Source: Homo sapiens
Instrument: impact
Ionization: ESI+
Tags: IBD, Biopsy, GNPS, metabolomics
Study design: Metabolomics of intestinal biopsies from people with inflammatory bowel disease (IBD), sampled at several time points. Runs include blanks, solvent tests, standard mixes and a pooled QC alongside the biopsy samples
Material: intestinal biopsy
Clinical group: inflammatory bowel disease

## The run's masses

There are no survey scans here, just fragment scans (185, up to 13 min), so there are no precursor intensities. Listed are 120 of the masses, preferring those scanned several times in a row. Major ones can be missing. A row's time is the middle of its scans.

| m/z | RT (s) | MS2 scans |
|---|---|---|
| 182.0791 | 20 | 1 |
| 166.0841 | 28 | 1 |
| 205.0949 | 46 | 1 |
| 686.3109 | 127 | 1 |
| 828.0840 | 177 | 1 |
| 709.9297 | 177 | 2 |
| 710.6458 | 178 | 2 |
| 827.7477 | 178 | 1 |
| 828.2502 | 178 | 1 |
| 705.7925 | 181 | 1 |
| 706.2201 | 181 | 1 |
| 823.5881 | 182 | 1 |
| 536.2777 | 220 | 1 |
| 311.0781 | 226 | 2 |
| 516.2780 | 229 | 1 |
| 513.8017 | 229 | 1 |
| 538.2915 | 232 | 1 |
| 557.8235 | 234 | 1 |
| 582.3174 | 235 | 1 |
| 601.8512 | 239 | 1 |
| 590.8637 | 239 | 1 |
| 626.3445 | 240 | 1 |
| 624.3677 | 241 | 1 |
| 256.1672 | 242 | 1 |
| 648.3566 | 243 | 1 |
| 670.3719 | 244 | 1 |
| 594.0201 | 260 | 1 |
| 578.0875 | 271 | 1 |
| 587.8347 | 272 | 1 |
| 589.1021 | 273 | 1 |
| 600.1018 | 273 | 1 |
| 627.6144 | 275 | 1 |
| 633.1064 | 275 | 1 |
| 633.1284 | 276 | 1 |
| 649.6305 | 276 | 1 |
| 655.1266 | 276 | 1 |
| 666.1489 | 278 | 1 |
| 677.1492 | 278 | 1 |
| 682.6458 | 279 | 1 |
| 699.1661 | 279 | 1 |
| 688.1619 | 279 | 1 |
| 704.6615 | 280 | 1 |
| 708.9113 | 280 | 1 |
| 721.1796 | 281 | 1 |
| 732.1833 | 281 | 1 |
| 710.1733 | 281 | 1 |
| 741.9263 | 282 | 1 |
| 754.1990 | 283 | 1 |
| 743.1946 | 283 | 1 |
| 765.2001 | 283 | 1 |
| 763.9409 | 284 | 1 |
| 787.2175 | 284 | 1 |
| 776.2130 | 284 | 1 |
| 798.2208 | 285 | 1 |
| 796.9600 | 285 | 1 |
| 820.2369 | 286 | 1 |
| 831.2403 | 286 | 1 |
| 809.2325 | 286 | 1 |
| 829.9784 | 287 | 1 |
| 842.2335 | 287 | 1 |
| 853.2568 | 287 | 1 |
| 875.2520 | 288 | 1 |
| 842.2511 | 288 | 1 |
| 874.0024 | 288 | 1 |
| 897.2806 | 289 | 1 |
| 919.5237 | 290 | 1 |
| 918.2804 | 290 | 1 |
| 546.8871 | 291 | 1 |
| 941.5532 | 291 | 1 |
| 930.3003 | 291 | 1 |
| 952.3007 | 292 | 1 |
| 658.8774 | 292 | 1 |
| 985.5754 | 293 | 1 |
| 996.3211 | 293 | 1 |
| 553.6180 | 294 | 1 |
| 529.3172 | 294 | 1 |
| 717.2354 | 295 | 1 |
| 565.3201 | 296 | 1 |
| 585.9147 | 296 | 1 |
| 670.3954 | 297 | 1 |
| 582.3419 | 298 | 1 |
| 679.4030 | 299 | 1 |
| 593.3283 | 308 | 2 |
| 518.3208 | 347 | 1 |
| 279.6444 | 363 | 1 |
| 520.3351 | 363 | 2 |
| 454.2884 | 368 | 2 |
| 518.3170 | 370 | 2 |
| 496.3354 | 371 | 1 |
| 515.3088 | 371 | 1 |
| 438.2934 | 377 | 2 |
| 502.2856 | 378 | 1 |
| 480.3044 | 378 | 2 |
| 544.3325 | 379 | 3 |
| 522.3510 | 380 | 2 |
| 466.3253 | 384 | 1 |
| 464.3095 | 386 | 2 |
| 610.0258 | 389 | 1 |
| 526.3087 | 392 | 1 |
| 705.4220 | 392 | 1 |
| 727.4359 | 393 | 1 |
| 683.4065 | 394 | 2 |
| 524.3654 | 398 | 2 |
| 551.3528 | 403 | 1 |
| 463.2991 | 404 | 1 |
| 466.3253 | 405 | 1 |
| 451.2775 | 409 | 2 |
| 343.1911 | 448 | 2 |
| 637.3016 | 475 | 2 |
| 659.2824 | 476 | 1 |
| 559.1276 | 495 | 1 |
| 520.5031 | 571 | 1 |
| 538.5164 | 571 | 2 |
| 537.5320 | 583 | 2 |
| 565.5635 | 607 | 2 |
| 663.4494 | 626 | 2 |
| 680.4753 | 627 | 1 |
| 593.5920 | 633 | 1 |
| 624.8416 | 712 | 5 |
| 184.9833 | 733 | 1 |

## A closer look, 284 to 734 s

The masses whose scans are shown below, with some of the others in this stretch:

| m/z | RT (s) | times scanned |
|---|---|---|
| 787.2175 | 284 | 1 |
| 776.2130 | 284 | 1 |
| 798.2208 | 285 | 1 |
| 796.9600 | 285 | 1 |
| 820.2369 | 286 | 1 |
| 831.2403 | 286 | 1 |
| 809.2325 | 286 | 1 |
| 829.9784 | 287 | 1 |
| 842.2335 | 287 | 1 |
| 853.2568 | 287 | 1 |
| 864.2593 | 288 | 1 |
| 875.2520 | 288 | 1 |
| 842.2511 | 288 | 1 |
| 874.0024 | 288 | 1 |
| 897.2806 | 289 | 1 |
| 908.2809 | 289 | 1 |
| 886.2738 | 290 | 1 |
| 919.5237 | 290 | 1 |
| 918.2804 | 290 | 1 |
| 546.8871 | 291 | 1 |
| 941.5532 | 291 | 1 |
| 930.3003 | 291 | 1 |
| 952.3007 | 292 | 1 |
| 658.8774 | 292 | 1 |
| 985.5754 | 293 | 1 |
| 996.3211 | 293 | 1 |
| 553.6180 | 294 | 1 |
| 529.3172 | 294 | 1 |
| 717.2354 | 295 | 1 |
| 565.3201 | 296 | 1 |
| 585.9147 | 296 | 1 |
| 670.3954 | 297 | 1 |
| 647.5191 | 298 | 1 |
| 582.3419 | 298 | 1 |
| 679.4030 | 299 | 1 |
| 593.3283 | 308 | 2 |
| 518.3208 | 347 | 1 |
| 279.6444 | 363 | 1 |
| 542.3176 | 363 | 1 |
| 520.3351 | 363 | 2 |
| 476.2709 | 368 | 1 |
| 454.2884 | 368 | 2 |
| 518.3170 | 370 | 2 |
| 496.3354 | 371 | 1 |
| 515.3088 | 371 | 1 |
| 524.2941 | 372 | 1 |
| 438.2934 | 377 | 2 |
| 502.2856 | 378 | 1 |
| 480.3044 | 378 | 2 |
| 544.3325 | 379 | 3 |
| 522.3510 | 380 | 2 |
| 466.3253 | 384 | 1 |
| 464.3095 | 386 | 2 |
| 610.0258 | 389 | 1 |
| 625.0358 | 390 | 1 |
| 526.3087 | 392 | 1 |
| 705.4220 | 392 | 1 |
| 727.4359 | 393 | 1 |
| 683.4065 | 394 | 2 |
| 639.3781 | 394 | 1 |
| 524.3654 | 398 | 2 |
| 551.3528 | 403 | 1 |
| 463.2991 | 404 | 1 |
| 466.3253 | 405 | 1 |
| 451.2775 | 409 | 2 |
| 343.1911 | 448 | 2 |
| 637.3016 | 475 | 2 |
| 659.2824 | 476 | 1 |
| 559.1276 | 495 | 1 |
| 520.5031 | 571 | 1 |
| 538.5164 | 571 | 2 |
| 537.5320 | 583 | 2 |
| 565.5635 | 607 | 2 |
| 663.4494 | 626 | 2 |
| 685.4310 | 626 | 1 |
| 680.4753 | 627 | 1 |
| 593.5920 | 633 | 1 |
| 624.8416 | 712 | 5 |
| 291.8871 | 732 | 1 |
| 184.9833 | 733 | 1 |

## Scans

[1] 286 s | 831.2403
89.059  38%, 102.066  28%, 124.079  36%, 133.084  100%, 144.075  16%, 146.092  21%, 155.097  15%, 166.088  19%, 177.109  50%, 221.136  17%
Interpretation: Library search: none. No formula scored well. Low-mass fragments fit 144.075 C5H10N3O2+, 89.059 C4H9O2+.

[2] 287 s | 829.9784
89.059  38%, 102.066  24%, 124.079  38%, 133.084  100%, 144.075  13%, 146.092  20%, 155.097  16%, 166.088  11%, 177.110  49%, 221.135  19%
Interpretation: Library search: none. No formula scored well. Low-mass fragments fit 144.075 C5H10N3O2+, 89.059 C4H9O2+.

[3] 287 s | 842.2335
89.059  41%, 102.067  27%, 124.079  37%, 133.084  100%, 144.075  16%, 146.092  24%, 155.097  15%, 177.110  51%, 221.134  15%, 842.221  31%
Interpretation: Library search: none. No formula scored well. Low-mass fragments fit 144.075 C5H10N3O2+, 89.059 C4H9O2+.

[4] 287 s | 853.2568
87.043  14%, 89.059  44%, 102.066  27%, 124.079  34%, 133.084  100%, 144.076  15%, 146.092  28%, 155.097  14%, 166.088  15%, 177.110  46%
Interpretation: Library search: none. No formula scored well. Low-mass fragments fit 87.043 C4H7O2+.

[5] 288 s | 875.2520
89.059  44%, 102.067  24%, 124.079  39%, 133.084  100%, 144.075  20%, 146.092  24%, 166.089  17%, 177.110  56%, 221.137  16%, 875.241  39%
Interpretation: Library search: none. No formula scored well. Low-mass fragments fit 144.075 C5H10N3O2+, 89.059 C4H9O2+.

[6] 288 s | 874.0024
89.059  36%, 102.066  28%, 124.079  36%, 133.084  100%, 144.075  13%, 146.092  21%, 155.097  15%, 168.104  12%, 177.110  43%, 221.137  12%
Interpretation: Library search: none. No formula scored well. Low-mass fragments fit 144.075 C5H10N3O2+, 89.059 C4H9O2+.

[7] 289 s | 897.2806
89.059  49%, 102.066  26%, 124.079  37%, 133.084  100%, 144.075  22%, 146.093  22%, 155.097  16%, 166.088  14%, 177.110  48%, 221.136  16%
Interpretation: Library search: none. No formula scored well. Low-mass fragments fit 144.075 C5H10N3O2+, 89.059 C4H9O2+.

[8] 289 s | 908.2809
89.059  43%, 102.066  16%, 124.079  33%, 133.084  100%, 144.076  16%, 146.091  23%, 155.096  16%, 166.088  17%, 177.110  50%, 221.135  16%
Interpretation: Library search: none. No formula scored well. Low-mass fragments fit 89.059 C4H9O2+.

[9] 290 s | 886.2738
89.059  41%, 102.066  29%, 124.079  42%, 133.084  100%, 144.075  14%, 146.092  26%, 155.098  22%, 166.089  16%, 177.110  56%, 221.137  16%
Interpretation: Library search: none. No formula scored well. Low-mass fragments fit 144.075 C5H10N3O2+, 89.059 C4H9O2+.

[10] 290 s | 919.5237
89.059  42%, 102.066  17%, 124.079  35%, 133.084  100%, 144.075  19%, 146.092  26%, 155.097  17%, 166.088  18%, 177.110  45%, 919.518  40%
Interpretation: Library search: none. No formula scored well. Low-mass fragments fit 144.075 C5H10N3O2+.

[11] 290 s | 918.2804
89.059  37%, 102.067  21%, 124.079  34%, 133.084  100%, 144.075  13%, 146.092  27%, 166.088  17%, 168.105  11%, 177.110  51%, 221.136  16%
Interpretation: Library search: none. No formula scored well. Low-mass fragments fit 144.075 C5H10N3O2+, 89.059 C4H9O2+.

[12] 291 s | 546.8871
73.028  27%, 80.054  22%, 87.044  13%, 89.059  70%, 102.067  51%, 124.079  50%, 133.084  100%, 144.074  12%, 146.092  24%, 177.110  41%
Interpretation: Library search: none. No formula scored well. Low-mass fragments fit 144.074 C5H10N3O2+, 89.059 C4H9O2+, 87.044 C4H7O2+.

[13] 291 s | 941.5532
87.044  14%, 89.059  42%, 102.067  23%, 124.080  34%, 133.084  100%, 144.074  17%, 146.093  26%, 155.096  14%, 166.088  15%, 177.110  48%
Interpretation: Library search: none. No formula scored well. Low-mass fragments fit 89.059 C4H9O2+.

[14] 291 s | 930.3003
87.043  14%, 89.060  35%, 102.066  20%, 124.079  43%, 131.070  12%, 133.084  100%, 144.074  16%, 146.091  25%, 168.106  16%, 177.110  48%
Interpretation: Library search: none. No formula scored well. Low-mass fragments fit 87.043 C4H7O2+.

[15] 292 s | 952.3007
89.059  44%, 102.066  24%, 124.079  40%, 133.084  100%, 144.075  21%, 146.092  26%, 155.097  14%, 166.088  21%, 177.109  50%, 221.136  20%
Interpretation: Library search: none. No formula scored well. Low-mass fragments fit 144.075 C5H10N3O2+, 89.059 C4H9O2+.

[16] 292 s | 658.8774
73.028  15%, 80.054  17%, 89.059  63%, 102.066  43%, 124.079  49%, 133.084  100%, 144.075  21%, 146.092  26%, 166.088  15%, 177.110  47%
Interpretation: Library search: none. No formula scored well. Low-mass fragments fit 144.075 C5H10N3O2+, 89.059 C4H9O2+, 73.028 C3H5O2+.

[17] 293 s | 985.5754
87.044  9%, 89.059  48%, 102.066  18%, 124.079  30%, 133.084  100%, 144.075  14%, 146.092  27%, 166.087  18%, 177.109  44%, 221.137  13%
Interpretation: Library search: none. No formula scored well. Low-mass fragments fit 144.075 C5H10N3O2+, 89.059 C4H9O2+.

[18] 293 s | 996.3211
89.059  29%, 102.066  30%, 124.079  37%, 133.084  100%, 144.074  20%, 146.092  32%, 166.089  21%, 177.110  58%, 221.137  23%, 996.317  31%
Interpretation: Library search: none. No formula scored well.

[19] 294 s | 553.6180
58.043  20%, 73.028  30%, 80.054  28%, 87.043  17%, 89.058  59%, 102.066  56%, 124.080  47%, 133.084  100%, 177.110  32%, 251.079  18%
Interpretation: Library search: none. No formula scored well. Low-mass fragments fit 89.058 C4H9O2+, 87.043 C4H7O2+, 73.028 C3H5O2+.

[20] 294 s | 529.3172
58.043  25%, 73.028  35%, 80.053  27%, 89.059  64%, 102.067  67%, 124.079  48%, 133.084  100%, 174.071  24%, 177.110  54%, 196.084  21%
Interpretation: Best ion formula, uncertain: C24H49O12+. Another ion of the same compound would help confirm this.
Annotated peaks:
- 73.028: C3H5O2+
- 89.059: C4H9O2+

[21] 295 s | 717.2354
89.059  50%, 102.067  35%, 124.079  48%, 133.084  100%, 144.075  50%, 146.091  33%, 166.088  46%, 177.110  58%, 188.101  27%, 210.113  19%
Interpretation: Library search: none. No formula scored well. Low-mass fragments fit 144.075 C5H10N3O2+, 89.059 C4H9O2+.

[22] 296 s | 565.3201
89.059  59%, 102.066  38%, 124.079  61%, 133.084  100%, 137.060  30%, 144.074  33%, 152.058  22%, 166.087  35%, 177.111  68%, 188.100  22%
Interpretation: Best ion formula, uncertain: C33H45N2O6+. This spectrum alone may not be enough to confirm it.

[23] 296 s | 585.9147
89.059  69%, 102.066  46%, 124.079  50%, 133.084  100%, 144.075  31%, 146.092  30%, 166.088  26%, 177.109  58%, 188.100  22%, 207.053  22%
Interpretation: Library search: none. No formula scored well. Low-mass fragments fit 144.075 C5H10N3O2+, 89.059 C4H9O2+.

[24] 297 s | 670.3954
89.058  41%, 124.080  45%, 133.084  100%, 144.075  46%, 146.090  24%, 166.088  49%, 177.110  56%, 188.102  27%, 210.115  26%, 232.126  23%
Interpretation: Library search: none. No formula scored well. Low-mass fragments fit 144.075 C5H10N3O2+, 89.058 C4H9O2+.

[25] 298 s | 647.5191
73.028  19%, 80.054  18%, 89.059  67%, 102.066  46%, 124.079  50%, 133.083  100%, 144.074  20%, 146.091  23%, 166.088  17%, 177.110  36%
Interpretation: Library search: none. No formula scored well. Low-mass fragments fit 89.059 C4H9O2+.

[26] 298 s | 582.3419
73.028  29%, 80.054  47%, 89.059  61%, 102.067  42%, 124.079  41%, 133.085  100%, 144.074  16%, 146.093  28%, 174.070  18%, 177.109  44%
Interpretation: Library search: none. No formula scored well. Low-mass fragments fit 89.059 C4H9O2+, 73.028 C3H5O2+.

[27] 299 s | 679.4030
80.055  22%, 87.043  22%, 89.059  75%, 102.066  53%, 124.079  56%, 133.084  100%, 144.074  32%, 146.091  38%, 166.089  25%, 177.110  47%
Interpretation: Tentatively HO-PEG15-OH, OCCOCCOCCOCCOCCOCCOCCOCCOCCOCCOCCOCCOCCOCCOCCO or a related isomer (C30H62O16, [M+H]+). This spectrum alone may not be enough to confirm it.
Annotated peaks:
- 87.043: C4H7O2+
- 89.059: C4H9O2+
Chance of each structure for C30H62O16 [M+H]+:
- HO-PEG15-OH, OCCOCCOCCOCCOCCOCCOCCOCCOCCOCCOCCOCCOCCOCCOCCO (0.33)
- other (0.67)

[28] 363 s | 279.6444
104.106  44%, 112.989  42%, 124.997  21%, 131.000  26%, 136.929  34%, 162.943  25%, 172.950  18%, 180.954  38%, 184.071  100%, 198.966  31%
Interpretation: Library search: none. No formula scored well.

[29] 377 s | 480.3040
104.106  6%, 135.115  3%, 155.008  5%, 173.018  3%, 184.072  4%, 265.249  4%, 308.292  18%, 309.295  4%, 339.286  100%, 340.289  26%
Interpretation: LPE 18:1, C23H46NO7P, [M+H]+; lysophosphatidylethanolamine by its class-specific fragments.
Annotated peaks:
- 155.008: C3H8O5P+
- 308.292: C20H38NO+ loss of C3H9O6P
- 339.286: C21H39O3+ loss of C2H8NO4P

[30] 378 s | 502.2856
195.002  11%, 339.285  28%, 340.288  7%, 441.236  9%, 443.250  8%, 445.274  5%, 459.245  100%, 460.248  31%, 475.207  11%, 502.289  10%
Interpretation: Comes out with scan 29, and together they fit one molecule, C23H46NO7P, as [M+H]+ there and [M+Na]+ here. The ion is then C23H46NNaO7P+.

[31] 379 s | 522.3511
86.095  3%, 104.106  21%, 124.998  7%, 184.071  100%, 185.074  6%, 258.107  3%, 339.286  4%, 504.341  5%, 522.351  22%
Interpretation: [M+H]+ of LPC 18:1, C26H52NO7P (rule-based lipid annotation).
Annotated peaks:
- 104.106: C5H14NO+
- 124.998: C2H6O4P+
- 184.071: C5H15NO4P+
- 339.286: C21H39O3+ loss of C5H14NO4P
- 522.351: C26H53NO7P+ (precursor)

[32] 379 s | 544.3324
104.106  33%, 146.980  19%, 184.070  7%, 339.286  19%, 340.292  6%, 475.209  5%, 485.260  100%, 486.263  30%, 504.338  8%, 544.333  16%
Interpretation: Appears at about the same time as scan 31, and the two masses fit one molecule, C26H52NO7P, as [M+H]+ there and [M+Na]+ here. That would make the ion C26H52NNaO7P+.

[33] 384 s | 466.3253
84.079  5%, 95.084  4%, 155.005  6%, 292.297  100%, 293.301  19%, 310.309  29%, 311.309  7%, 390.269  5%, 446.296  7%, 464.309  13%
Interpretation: Likely the lipid LPE O-18:1 (C23H48NO6P, [M+H]+).
Annotated peaks:
- 84.079: C5H10N+
- 95.084: C7H11+
- 292.297: C20H38N+

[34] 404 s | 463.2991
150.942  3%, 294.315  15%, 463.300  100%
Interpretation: Best ion formula, uncertain: C25H44NaO6+. This scan alone may not settle the call.

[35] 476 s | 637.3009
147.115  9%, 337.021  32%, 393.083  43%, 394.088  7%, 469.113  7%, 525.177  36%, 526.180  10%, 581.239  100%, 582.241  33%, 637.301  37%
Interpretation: Best ion formula, uncertain: C33H51O8P2+.

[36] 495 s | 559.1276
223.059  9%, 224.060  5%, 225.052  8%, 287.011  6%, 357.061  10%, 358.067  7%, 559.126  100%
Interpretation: Likely siloxane background ion. This scan alone may not settle the call.

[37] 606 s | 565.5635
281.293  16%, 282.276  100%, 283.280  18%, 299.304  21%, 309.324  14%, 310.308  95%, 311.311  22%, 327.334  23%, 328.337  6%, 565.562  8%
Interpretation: [M+H]+ of C36H72N2O2; probably N-[2-(hexadecanoylamino)ethyl]octadecanamide, CCCCCCCCCCCCCCCCCC(=O)NCCNC(=O)CCCCCCCCCCCCCCC or a near isomer.

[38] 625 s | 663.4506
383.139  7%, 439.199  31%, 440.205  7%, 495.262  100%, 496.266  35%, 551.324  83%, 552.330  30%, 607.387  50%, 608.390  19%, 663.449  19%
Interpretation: The ion is C42H64O4P+.

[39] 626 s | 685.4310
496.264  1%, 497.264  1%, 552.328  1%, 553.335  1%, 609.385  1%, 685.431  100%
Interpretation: Likely Tris(2,4-di-tert-butylphenyl)phosphate, CC(C)(C)c1ccc(OP(=O)(Oc2ccc(C(C)(C)C)cc2C(C)(C)C)Oc2ccc(C(C)(C)C)cc2C(C)(C)C)c(C(C)(C)C)c1 (C42H63O4P, [M+Na]+). Another ion of the same compound would help confirm this.
Annotated peaks:
- 496.264: C28H42NaO4P+•
- 553.335: C32H51NaO4P+ loss of C10H12
- 685.431: C42H63NaO4P+ (precursor)

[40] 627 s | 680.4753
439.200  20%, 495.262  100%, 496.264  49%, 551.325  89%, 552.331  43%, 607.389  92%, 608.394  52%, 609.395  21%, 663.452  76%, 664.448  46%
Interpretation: Elutes with scan 39, and together they fit one molecule, C42H63O4P, as [M+Na]+ there and [M+NH4]+ here. So this ion is probably C42H67NO4P+.

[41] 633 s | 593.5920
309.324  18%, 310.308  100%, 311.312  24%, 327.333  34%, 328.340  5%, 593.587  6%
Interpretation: The ion is C38H77N2O2+.

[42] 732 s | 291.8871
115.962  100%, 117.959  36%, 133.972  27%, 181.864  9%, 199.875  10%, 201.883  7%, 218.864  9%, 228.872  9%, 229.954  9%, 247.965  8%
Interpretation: Likely inorganic or metal-containing ion.

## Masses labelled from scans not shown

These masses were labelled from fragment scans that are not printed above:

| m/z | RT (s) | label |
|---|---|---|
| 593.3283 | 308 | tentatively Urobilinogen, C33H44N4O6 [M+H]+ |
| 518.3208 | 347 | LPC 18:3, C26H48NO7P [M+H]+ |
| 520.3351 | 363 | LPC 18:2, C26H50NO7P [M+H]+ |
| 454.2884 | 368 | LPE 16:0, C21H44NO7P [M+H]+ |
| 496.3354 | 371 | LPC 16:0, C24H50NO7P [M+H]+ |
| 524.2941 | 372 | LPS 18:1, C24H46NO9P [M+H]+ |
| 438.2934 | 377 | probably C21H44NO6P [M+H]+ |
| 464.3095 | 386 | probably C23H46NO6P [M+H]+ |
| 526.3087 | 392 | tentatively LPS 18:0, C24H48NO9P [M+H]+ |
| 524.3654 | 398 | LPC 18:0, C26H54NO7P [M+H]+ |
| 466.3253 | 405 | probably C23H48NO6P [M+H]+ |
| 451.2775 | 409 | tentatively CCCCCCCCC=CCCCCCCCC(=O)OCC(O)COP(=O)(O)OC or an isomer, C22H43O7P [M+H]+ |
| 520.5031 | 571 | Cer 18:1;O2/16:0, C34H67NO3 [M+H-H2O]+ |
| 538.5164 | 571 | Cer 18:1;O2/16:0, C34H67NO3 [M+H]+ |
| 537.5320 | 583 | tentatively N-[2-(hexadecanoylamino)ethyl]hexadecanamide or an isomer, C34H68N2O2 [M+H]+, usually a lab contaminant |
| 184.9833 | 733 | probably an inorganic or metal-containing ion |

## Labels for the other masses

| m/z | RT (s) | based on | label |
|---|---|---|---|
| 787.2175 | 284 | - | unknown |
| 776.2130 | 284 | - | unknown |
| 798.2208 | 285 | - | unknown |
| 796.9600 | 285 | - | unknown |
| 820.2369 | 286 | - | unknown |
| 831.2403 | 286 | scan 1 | unknown |
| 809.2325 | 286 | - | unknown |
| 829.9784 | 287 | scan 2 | unknown |
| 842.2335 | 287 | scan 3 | unknown |
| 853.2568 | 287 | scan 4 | unknown |
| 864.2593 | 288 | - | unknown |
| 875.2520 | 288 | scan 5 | unknown |
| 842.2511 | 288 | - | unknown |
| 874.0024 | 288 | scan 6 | unknown |
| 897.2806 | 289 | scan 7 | unknown |
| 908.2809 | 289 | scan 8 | unknown |
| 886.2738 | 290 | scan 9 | unknown |
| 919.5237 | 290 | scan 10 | unknown |
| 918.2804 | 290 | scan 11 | unknown |
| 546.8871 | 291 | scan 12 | unknown |
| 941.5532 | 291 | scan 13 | unknown |
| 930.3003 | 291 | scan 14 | unknown |
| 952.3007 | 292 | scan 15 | unknown |
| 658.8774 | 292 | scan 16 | unknown |
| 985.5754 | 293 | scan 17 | unknown |
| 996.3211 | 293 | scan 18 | unknown |
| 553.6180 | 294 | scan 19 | unknown |
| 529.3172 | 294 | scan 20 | tentatively C24H49O12+ |
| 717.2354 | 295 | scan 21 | unknown |
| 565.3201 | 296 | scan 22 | tentatively C33H45N2O6+ |
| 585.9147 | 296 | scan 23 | unknown |
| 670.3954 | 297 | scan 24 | unknown |
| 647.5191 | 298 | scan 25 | unknown |
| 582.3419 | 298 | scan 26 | unknown |
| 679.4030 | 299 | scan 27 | tentatively HO-PEG15-OH or an isomer, C30H62O16 [M+H]+, usually a lab contaminant |
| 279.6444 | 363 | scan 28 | unknown |
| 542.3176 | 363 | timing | probably [M+Na]+ of the molecule that gives 520.3351 (LPC 18:2) |
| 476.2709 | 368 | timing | probably [M+Na]+ of the molecule that gives 454.2884 (LPE 16:0) |
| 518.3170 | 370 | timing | probably [M+Na]+ of the molecule that gives 496.3354 (LPC 16:0) |
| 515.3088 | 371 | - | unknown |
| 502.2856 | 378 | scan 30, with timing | probably [M+Na]+ of the molecule that gives 480.3044 (LPE 18:1) |
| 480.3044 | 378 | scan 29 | LPE 18:1, C23H46NO7P [M+H]+ |
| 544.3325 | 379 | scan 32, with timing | probably [M+Na]+ of the molecule that gives 522.3510 (LPC 18:1) |
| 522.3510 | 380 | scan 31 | LPC 18:1, C26H52NO7P [M+H]+ |
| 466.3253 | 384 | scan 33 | likely LPE O-18:1, C23H48NO6P [M+H]+ |
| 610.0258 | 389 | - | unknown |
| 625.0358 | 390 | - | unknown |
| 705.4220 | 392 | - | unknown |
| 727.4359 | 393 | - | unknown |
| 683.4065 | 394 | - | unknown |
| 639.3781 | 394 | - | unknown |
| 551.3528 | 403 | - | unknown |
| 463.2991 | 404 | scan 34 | tentatively C25H44NaO6+ |
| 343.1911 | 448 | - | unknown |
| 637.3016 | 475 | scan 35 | tentatively C33H51O8P2+ |
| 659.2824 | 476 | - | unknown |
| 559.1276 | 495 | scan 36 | probably a siloxane background ion |
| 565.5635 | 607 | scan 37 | likely N-[2-(hexadecanoylamino)ethyl]octadecanamide or an isomer, C36H72N2O2 [M+H]+, usually a lab contaminant |
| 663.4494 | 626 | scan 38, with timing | probably [M+H]+ of the molecule that gives 685.4310 (likely Tris(2,4-di-tert-butylphenyl)phosphate), usually a lab contaminant |
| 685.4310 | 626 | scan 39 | likely Tris(2,4-di-tert-butylphenyl)phosphate, C42H63O4P [M+Na]+, usually a lab contaminant |
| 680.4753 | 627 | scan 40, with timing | probably [M+NH4]+ of the molecule that gives 685.4310 (likely Tris(2,4-di-tert-butylphenyl)phosphate), usually a lab contaminant |
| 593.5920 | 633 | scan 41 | probably C38H77N2O2+ |
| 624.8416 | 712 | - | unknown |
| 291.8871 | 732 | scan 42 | probably an inorganic or metal-containing ion |

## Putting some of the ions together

- At 363 s, 2 masses probably come from one molecule, LPC 18:2 (C26H50NO7P): 520.3351 [M+H]+ and 542.3176 [M+Na]+.
- At 368 s, 2 masses probably come from one molecule, LPE 16:0 (C21H44NO7P): 454.2884 [M+H]+ and 476.2709 [M+Na]+.
- At 371 s, 2 masses probably come from one molecule, LPC 16:0 (C24H50NO7P): 496.3354 [M+H]+ and 518.3170 [M+Na]+.
- At 378 s, 2 masses probably come from one molecule, LPE 18:1 (C23H46NO7P): 480.3044 [M+H]+ and 502.2856 [M+Na]+.
- At 380 s, 2 masses probably come from one molecule, LPC 18:1 (C26H52NO7P): 522.3510 [M+H]+ and 544.3325 [M+Na]+.
- At 626 s, 3 masses probably come from one molecule, likely Tris(2,4-di-tert-butylphenyl)phosphate (C42H63O4P), usually a lab contaminant: 685.4310 [M+Na]+, 663.4494 [M+H]+ and 680.4753 [M+NH4]+.